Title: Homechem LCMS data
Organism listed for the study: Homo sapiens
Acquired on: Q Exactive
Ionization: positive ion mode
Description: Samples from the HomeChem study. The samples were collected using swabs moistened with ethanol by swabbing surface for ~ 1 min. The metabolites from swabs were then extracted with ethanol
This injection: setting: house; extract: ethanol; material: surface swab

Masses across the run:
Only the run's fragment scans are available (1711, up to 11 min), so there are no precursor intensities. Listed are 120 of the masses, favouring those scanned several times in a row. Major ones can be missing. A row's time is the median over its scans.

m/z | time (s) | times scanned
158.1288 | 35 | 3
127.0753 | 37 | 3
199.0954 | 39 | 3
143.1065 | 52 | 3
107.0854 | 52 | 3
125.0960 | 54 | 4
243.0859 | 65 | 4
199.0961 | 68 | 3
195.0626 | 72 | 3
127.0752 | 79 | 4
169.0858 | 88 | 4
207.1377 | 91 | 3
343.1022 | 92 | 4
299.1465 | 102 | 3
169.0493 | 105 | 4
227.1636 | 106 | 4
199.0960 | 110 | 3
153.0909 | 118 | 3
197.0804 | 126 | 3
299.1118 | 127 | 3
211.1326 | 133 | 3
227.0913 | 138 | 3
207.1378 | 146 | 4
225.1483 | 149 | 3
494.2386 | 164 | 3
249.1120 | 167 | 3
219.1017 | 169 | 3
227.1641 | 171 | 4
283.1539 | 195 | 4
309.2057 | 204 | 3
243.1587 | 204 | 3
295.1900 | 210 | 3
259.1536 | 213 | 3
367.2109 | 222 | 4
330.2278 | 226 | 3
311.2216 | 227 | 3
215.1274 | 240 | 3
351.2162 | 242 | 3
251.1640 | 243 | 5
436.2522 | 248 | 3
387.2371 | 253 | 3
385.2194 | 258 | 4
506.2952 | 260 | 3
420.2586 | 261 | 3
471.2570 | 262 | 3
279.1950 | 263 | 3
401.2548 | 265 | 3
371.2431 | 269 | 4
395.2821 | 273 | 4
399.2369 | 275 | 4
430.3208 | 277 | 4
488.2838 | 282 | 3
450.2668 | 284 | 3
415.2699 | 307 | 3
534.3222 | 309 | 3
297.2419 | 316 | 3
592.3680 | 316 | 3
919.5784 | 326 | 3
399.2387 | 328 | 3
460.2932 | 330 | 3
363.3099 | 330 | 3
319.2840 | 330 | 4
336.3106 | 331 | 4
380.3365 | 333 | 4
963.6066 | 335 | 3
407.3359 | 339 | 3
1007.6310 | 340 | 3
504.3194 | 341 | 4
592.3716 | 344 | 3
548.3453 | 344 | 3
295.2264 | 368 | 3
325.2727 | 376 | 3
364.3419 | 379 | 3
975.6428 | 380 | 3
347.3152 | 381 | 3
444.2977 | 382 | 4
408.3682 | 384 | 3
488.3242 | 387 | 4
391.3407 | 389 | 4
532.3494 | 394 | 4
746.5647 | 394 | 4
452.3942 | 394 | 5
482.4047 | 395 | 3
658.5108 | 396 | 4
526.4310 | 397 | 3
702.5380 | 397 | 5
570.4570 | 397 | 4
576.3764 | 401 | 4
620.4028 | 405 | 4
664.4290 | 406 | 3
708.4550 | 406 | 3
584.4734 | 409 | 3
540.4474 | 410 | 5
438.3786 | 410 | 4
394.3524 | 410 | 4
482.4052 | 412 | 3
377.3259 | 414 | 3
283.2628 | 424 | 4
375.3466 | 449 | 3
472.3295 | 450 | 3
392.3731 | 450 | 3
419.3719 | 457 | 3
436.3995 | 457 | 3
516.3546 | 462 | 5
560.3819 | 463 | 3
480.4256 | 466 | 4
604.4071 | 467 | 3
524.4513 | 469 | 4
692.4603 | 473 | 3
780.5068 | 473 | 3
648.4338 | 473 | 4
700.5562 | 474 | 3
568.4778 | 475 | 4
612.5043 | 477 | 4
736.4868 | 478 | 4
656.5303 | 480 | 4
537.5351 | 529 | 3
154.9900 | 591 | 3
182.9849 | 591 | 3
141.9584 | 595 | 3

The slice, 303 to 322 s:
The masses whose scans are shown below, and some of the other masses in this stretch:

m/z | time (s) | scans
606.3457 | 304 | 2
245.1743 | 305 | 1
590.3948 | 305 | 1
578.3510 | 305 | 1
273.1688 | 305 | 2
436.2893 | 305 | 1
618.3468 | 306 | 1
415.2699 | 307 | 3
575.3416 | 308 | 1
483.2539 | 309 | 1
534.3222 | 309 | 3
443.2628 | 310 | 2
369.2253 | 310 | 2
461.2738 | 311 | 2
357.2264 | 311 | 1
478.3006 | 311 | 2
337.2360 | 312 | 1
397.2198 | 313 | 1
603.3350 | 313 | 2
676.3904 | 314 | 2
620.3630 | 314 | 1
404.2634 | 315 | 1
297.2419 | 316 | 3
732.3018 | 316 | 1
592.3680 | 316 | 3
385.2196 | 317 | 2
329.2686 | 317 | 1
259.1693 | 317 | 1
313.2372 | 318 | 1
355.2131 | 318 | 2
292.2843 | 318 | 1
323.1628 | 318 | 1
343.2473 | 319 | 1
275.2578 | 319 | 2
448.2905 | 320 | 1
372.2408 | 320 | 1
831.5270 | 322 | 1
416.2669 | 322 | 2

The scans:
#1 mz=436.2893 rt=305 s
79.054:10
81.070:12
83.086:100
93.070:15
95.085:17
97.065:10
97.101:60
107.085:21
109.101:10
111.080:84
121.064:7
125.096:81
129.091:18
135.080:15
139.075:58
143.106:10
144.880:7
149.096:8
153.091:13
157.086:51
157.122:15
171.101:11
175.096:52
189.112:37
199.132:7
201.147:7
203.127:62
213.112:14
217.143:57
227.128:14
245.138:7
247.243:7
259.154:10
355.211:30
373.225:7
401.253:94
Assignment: Ion formula probably C21H42NO8+.
Peak assignments:
  401.253: C21H37O7+ (H2O + NH3 lost)
  355.211: C19H31O6+
  259.154: C13H23O5+ (C8H19NO3 lost)
  245.138: C12H21O5+ (C9H21NO3 lost)
  227.128: C12H19O4+
  217.143: C11H21O4+
  213.112: C11H17O4+
  203.127: C10H19O4+
  199.132: C11H19O3+
  189.112: C9H17O4+
  175.096: C8H15O4+
  171.101: C9H15O3+
  157.122: C9H17O2+
  157.086: C8H13O3+
  153.091: C9H13O2+
  149.096: C10H13O+
  143.106: C8H15O2+
  139.075: C8H11O2+
  129.091: C7H13O2+
  121.064: C8H9O+
  111.080: C7H11O+
  109.101: C8H13+
  107.085: C8H11+
  97.101: C7H13+
  97.065: C6H9O+
  95.085: C7H11+
  93.070: C7H9+
  83.086: C6H11+
  81.070: C6H9+
  79.054: C6H7+

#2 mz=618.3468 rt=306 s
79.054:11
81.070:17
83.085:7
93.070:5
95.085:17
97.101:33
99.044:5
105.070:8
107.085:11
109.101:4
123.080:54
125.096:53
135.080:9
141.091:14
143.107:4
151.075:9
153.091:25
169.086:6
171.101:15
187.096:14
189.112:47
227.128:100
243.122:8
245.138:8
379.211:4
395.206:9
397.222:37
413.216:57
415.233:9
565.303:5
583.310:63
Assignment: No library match. Tentative formulas, best first: C30H52NO12+ 0.53. Under C30H52NO12+: fragments: 583.310 C30H47O11+, 415.233 C21H35O8+, 413.216 C21H33O8+, 397.222 C21H33O7+, 395.206 C21H31O7+, 379.211 C21H31O6+, 245.138 C12H21O5+, 243.122 C12H19O5+, 227.128 C12H19O4+, 189.112 C9H17O4+, 187.096 C9H15O4+, 171.101 C9H15O3+, 169.086 C9H13O3+, 153.091 C9H13O2+, 151.075 C9H11O2+, 143.107 C8H15O2+, 141.091 C8H13O2+, 123.080 C8H11O+, 109.101 C8H13+, 107.085 C8H11+, 105.070 C8H9+, 99.044 C5H7O2+, 97.101 C7H13+, 95.085 C7H11+, 93.070 C7H9+, 83.085 C6H11+, 81.070 C6H9+, 79.054 C6H7+. Losses from the precursor: H2O + NH3 to 583.310.

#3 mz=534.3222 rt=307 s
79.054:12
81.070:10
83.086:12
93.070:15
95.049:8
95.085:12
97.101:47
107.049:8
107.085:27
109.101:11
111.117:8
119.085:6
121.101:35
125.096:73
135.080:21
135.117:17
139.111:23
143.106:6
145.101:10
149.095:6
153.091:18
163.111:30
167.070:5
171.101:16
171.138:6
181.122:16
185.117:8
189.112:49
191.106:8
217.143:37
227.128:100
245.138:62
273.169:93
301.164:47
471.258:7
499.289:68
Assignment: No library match. Tentative formulas, best first: C30H48NO5S+ 0.08. By mass alone: 171.138 C10H19O2+, 171.101 C9H15O3+, 163.111 C11H15O+, 145.101 C11H13+, 143.106 C8H15O2+, 139.111 C9H15O+, 135.117 C10H15+, 121.101 C9H13+, 119.085 C9H11+, 111.117 C8H15+, 109.101 C8H13+, 107.085 C8H11+, 107.049 C7H7O+, 97.101 C7H13+, 95.085 C7H11+, 95.049 C6H7O+, 93.070 C7H9+, 83.086 C6H11+, 81.070 C6H9+, 79.054 C6H7+.

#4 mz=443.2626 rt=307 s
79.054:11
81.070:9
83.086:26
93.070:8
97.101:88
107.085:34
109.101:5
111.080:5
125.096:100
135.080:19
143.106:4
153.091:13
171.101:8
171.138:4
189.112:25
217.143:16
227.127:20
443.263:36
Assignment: Ion formula probably C23H39O8+. (p = 0.78).
Peak assignments:
  443.263: precursor
  227.127: C12H19O4+
  217.143: C11H21O4+
  189.112: C9H17O4+
  171.138: C10H19O2+
  171.101: C9H15O3+
  153.091: C9H13O2+
  143.106: C8H15O2+
  111.080: C7H11O+
  109.101: C8H13+
  107.085: C8H11+
  97.101: C7H13+
  93.070: C7H9+
  83.086: C6H11+
  81.070: C6H9+
  79.054: C6H7+

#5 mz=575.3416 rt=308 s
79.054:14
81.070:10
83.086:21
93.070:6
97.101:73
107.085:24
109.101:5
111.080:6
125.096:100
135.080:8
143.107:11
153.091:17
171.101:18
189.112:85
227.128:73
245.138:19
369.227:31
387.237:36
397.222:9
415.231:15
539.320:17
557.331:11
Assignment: Ion formula probably C29H51O11+.
Peak assignments:
  557.331: C29H49O10+ (H2O lost)
  539.320: C29H47O9+ (2 H2O lost)
  415.231: C21H35O8+ (C8H16O3 lost)
  397.222: C21H33O7+ (C8H18O4 lost)
  387.237: C20H35O7+ (C9H16O4 lost)
  369.227: C20H33O6+
  245.138: C12H21O5+
  227.128: C12H19O4+
  189.112: C9H17O4+
  171.101: C9H15O3+
  153.091: C9H13O2+
  143.107: C8H15O2+
  111.080: C7H11O+
  109.101: C8H13+
  107.085: C8H11+
  97.101: C7H13+
  93.070: C7H9+
  83.086: C6H11+
  81.070: C6H9+
  79.054: C6H7+

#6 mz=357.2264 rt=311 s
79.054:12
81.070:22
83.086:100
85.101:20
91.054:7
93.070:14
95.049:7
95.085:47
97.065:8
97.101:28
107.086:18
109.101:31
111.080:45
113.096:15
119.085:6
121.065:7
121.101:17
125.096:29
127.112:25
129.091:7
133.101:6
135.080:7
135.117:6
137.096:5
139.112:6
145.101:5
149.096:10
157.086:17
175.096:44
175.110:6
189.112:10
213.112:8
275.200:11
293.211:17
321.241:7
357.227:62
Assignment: Likely formula C19H32O6 ([M+H]+, ion C19H33O6+). A better scan would help confirm this. (p = 0.74).
Peak assignments:
  357.227: precursor
  293.211: C18H29O3+ (CH2O2 + H2O lost)
  275.200: C18H27O2+
  213.112: C11H17O4+ (C8H16O2 lost)
  189.112: C9H17O4+ (C10H16O2 lost)
  175.096: C8H15O4+ (C11H18O2 lost)
  157.086: C8H13O3+
  149.096: C10H13O+
  145.101: C11H13+
  139.112: C9H15O+
  137.096: C9H13O+
  135.117: C10H15+
  133.101: C10H13+
  129.091: C7H13O2+
  127.112: C8H15O+
  121.101: C9H13+
  121.065: C8H9O+
  119.085: C9H11+
  113.096: C7H13O+
  111.080: C7H11O+
  109.101: C8H13+
  107.086: C8H11+
  97.101: C7H13+
  97.065: C6H9O+
  95.085: C7H11+
  95.049: C6H7O+
  93.070: C7H9+
  91.054: C7H7+
  85.101: C6H13+
  83.086: C6H11+
  81.070: C6H9+
  79.054: C6H7+

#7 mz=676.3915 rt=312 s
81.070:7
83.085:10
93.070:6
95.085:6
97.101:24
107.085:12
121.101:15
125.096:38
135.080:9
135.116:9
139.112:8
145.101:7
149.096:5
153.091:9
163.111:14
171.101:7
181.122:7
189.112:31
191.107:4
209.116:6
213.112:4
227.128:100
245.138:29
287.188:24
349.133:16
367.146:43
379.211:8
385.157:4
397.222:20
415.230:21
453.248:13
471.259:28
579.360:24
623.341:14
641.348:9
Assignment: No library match. Formula: undetermined. By mass alone: 145.101 C11H13+, 139.112 C9H15O+, 135.116 C10H15+, 121.101 C9H13+, 107.085 C8H11+, 97.101 C7H13+, 95.085 C7H11+, 93.070 C7H9+, 83.085 C6H11+, 81.070 C6H9+.

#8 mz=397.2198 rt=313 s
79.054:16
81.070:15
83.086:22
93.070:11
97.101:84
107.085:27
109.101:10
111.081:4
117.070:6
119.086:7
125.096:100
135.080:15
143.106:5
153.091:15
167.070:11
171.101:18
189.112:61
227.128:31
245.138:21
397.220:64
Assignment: Ion formula probably C19H34NaO7+. Another ion of the same compound would help confirm this. (p = 0.65).
Peak assignments:
  397.220: precursor
  245.138: C12H21O5+ (C7H13NaO2 lost)
  227.128: C12H19O4+ (C7H15NaO3 lost)
  189.112: C9H17O4+
  171.101: C9H15O3+
  167.070: C9H11O3+
  153.091: C9H13O2+
  143.106: C8H15O2+
  119.086: C9H11+
  117.070: C9H9+
  111.081: C7H11O+
  109.101: C8H13+
  107.085: C8H11+
  97.101: C7H13+
  93.070: C7H9+
  83.086: C6H11+
  81.070: C6H9+
  79.054: C6H7+

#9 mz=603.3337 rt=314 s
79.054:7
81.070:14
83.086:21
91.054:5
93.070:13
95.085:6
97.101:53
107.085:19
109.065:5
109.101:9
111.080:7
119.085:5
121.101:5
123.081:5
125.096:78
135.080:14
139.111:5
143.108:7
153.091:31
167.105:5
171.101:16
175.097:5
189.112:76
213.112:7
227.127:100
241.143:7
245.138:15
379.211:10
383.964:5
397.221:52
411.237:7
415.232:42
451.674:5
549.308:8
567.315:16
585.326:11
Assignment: Ion formula probably C30H51O12+.
Peak assignments:
  585.326: C30H49O11+ (H2O lost)
  567.315: C30H47O10+ (2 H2O lost)
  415.232: C21H35O8+ (C9H16O4 lost)
  411.237: C22H35O7+ (C8H16O5 lost)
  397.221: C21H33O7+
  379.211: C21H31O6+
  245.138: C12H21O5+
  241.143: C13H21O4+
  227.127: C12H19O4+
  213.112: C11H17O4+
  189.112: C9H17O4+
  175.097: C8H15O4+
  171.101: C9H15O3+
  153.091: C9H13O2+
  139.111: C9H15O+
  123.081: C8H11O+
  121.101: C9H13+
  119.085: C9H11+
  111.080: C7H11O+
  109.101: C8H13+
  109.065: C7H9O+
  107.085: C8H11+
  97.101: C7H13+
  95.085: C7H11+
  93.070: C7H9+
  91.054: C7H7+
  83.086: C6H11+
  81.070: C6H9+
  79.054: C6H7+

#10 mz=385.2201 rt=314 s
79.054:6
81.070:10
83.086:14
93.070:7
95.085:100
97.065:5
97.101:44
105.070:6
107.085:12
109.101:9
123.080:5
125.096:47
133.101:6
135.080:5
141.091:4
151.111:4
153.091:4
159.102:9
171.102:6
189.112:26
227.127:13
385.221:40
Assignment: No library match. Tentative formulas, best first: C20H33O7+ 0.40. By mass alone: 171.102 C9H15O3+, 159.102 C8H15O3+, 133.101 C10H13+, 123.080 C8H11O+, 109.101 C8H13+, 107.085 C8H11+, 105.070 C8H9+, 97.101 C7H13+, 95.085 C7H11+, 93.070 C7H9+, 83.086 C6H11+, 81.070 C6H9+, 79.054 C6H7+.

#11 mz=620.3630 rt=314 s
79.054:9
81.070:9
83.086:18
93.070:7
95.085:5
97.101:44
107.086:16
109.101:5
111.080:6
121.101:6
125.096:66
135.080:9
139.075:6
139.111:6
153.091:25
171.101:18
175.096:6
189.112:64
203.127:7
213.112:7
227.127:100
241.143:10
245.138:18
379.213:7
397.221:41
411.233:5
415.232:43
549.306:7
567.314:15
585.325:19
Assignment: Ion formula probably C30H54NO12+.
Peak assignments:
  585.325: C30H49O11+ (H2O + NH3 lost)
  567.314: C30H47O10+ (2 H2O + NH3 lost)
  549.306: C30H45O9+
  415.232: C21H35O8+
  397.221: C21H33O7+
  245.138: C12H21O5+
  241.143: C13H21O4+
  227.127: C12H19O4+
  213.112: C11H17O4+
  203.127: C10H19O4+
  189.112: C9H17O4+
  175.096: C8H15O4+
  171.101: C9H15O3+
  153.091: C9H13O2+
  139.111: C9H15O+
  139.075: C8H11O2+
  121.101: C9H13+
  111.080: C7H11O+
  109.101: C8H13+
  107.086: C8H11+
  97.101: C7H13+
  95.085: C7H11+
  93.070: C7H9+
  83.086: C6H11+
  81.070: C6H9+
  79.054: C6H7+

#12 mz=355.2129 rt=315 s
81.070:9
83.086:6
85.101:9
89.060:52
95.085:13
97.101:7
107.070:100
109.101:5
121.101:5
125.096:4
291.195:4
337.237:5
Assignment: [M+H]+ of C16H34O6S; a weak lead is 2-(2-dodecoxyethoxy)ethyl hydrogen sulfate, CCCCCCCCCCCCOCCOCCOS(=O)(=O)O or something close to it. (p = 0.54).
Peak assignments:
  121.101: C9H13+
  109.101: C8H13+
  107.070: C4H11O3+
  97.101: C7H13+
  95.085: C7H11+
  89.060: C4H9O2+
  85.101: C6H13+
  83.086: C6H11+
  81.070: C6H9+

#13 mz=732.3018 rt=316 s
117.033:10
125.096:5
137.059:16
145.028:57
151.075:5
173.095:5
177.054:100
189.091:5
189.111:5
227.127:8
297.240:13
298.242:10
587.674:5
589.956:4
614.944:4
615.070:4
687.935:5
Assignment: Tentatively COc1cc(C=CC(=O)OCC(Cc2ccc(O)c(OC)c2)C(COC(=O)C=Cc2ccc(O)c(OC)c2)Cc2ccc(O)c(OC)c2)ccc1O (C40H42O12, [M+NH4]+). (p = 0.61). Likely class: Dibenzylbutane lignans.
Chance of each structure for C40H42O12 [M+NH4]+:
  0.61 COc1cc(C=CC(=O)OCC(Cc2ccc(O)c(OC)c2)C(COC(=O)C=Cc2ccc(O)c(OC)c2)Cc2ccc(O)c(OC)c2)ccc1O
  0.07 COc1ccc(C=CC(=O)OCC(Cc2ccc(O)c(OC)c2)C(COC(=O)C=Cc2ccc(O)c(OC)c2)Cc2ccc(O)c(OC)c2)cc1O
  0.32 something else
Peak assignments:
  227.127: C12H19O4+
  189.111: C9H17O4+
  189.091: C12H13O2+
  177.054: C10H9O3+
  151.075: C9H11O2+
  145.028: C9H5O2+
  137.059: C8H9O2+
  117.033: C8H5O+

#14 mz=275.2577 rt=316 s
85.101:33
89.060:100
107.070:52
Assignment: [M+H]+ of C16H34O3; a weak lead is 2-(2-dodecoxyethoxy)ethanol, CCCCCCCCCCCCOCCOCCO or something close to it. (p = 0.52). Likely class: Organooxygen compounds.
Chance of each structure for C16H34O3 [M+H]+:
  0.44 2-(2-dodecoxyethoxy)ethanol, CCCCCCCCCCCCOCCOCCO
  0.56 something else
Peak assignments:
  107.070: C4H11O3+ (C12H24 lost)
  85.101: C6H13+ (C10H22O3 lost)

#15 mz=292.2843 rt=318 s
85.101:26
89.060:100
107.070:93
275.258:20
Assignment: Elutes with scan 14, and together they fit one molecule, C16H34O3, as [M+H]+ there and [M+NH4]+ here. [M+NH4]+ of C16H34O3; a weak lead is 2-(2-dodecoxyethoxy)ethanol, CCCCCCCCCCCCOCCOCCO or something close to it. (p = 0.54). Likely class: Organooxygen compounds.
Peak assignments:
  275.258: C16H35O3+ (NH3 lost)
  107.070: C4H11O3+ (C12H27N lost)
  85.101: C6H13+

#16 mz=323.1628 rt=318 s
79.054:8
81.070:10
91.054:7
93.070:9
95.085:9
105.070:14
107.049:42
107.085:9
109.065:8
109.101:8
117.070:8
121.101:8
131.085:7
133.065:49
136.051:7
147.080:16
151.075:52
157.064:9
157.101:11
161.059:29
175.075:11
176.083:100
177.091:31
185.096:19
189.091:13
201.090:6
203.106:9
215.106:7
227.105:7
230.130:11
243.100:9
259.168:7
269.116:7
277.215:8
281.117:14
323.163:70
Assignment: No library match. Tentative formulas, best first: C21H23O3+ 0.50. By mass alone: 157.101 C12H13+, 131.085 C10H11+, 121.101 C9H13+, 117.070 C9H9+, 109.101 C8H13+, 109.065 C7H9O+, 107.085 C8H11+, 107.049 C7H7O+, 105.070 C8H9+, 95.085 C7H11+, 93.070 C7H9+, 91.054 C7H7+, 81.070 C6H9+, 79.054 C6H7+.

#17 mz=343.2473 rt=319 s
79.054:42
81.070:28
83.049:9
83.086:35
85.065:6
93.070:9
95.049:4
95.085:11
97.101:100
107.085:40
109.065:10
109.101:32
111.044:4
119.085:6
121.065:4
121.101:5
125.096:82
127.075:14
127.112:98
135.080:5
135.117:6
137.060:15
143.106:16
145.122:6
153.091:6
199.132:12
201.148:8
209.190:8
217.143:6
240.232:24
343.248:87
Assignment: Ion formula probably C19H35O5+.
Peak assignments:
  343.248: precursor
  217.143: C11H21O4+ (C8H14O lost)
  209.190: C14H25O+ (C5H10O4 lost)
  201.148: C11H21O3+ (C8H14O2 lost)
  199.132: C11H19O3+ (C8H16O2 lost)
  153.091: C9H13O2+ (C10H22O3 lost)
  145.122: C8H17O2+ (C11H18O3 lost)
  143.106: C8H15O2+
  137.060: C8H9O2+
  135.117: C10H15+
  127.112: C8H15O+
  127.075: C7H11O2+
  121.101: C9H13+
  121.065: C8H9O+
  119.085: C9H11+
  111.044: C6H7O2+
  109.101: C8H13+
  109.065: C7H9O+
  107.085: C8H11+
  97.101: C7H13+
  95.085: C7H11+
  95.049: C6H7O+
  93.070: C7H9+
  85.065: C5H9O+
  83.086: C6H11+
  83.049: C5H7O+
  81.070: C6H9+
  79.054: C6H7+

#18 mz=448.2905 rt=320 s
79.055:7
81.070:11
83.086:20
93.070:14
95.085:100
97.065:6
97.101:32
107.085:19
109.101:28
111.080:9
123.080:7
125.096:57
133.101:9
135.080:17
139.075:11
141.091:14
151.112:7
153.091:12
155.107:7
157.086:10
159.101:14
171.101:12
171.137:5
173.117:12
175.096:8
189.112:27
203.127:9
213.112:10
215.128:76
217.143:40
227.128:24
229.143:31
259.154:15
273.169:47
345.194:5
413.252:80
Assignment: Ion formula probably C22H42NO8+. (p = 0.62).
Peak assignments:
  413.252: C22H37O7+ (H2O + NH3 lost)
  273.169: C14H25O5+ (C8H17NO3 lost)
  259.154: C13H23O5+ (C9H19NO3 lost)
  229.143: C12H21O4+
  227.128: C12H19O4+
  217.143: C11H21O4+
  215.128: C11H19O4+
  213.112: C11H17O4+
  203.127: C10H19O4+
  189.112: C9H17O4+
  175.096: C8H15O4+
  173.117: C9H17O3+
  171.137: C10H19O2+
  171.101: C9H15O3+
  159.101: C8H15O3+
  157.086: C8H13O3+
  155.107: C9H15O2+
  153.091: C9H13O2+
  151.112: C10H15O+
  141.091: C8H13O2+
  139.075: C8H11O2+
  133.101: C10H13+
  123.080: C8H11O+
  111.080: C7H11O+
  109.101: C8H13+
  107.085: C8H11+
  97.101: C7H13+
  97.065: C6H9O+
  95.085: C7H11+
  93.070: C7H9+
  83.086: C6H11+
  81.070: C6H9+
  79.055: C6H7+

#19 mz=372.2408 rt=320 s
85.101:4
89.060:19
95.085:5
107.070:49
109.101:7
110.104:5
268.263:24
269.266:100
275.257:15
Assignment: Elutes with scan 12, and together they fit one molecule, C16H34O6S, as [M+H]+ there and [M+NH4]+ here. So this ion is probably C16H38NO6S+.

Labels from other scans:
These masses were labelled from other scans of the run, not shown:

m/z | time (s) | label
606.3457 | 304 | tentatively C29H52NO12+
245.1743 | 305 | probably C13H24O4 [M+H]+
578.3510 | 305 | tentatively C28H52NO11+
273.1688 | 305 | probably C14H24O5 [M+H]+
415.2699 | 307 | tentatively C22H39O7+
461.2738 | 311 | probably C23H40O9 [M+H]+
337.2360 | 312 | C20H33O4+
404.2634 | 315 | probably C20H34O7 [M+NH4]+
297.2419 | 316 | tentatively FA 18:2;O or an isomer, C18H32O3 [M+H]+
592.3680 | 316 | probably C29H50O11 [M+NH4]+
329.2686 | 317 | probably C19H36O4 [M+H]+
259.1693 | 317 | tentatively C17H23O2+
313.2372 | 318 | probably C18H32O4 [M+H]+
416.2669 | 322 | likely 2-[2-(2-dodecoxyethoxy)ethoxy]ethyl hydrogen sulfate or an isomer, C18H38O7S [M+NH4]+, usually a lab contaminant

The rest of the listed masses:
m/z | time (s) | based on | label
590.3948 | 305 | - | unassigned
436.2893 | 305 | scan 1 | tentatively C21H42NO8+
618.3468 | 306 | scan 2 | unassigned
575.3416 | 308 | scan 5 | tentatively C29H51O11+
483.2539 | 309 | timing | probably [M+Na]+ of the molecule that gives 461.2738 (C23H40O9)
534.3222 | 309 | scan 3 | unassigned
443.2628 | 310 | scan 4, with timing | probably [M+H-H2O]+ of the molecule that gives 461.2738 (C23H40O9)
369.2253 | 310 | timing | probably [M+H-H2O]+ of the molecule that gives 404.2634 (C20H34O7)
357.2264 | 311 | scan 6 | probably C19H32O6 [M+H]+
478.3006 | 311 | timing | probably [M+NH4]+ of the molecule that gives 461.2738 (C23H40O9)
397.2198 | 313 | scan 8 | tentatively C19H34NaO7+
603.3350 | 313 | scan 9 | tentatively C30H51O12+
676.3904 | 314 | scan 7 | unassigned
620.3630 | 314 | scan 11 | tentatively C30H54NO12+
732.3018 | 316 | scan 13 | tentatively COc1cc(C=CC(=O)OCC(Cc2ccc(O)c(OC)c2)C(COC(=O)C=Cc2ccc(O)c(OC)c2)Cc2ccc(O)c(OC)c2)ccc1O, C40H42O12 [M+NH4]+
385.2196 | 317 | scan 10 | unassigned
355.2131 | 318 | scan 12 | tentatively 2-(2-dodecoxyethoxy)ethyl hydrogen sulfate or an isomer, C16H34O6S [M+H]+, usually a lab contaminant
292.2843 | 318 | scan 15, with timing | probably [M+NH4]+ of the molecule that gives 275.2578 (tentatively 2-(2-dodecoxyethoxy)ethanol or an isomer), usually a lab contaminant
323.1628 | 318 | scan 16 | unassigned
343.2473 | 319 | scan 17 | tentatively C19H35O5+
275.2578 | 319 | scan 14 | tentatively 2-(2-dodecoxyethoxy)ethanol or an isomer, C16H34O3 [M+H]+, usually a lab contaminant
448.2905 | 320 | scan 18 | tentatively C22H42NO8+
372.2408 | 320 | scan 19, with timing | probably [M+NH4]+ of the molecule that gives 355.2131 (tentatively 2-(2-dodecoxyethoxy)ethyl hydrogen sulfate or an isomer), usually a lab contaminant
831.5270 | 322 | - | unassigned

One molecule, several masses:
- At 311 s, 4 masses probably come from one molecule, C23H40O9: 461.2738 [M+H]+, 483.2539 [M+Na]+, 478.3006 [M+NH4]+ and 443.2628 [M+H-H2O]+.
- At 315 s, 2 masses probably come from one molecule, C20H34O7: 404.2634 [M+NH4]+ and 369.2253 [M+H-H2O]+.
- At 318 s, 2 masses probably come from one molecule, tentatively 2-(2-dodecoxyethoxy)ethyl hydrogen sulfate or an isomer (C16H34O6S), usually a lab contaminant: 355.2131 [M+H]+ and 372.2408 [M+NH4]+.
- At 319 s, 2 masses probably come from one molecule, tentatively 2-(2-dodecoxyethoxy)ethanol or an isomer (C16H34O3), usually a lab contaminant: 275.2578 [M+H]+ and 292.2843 [M+NH4]+.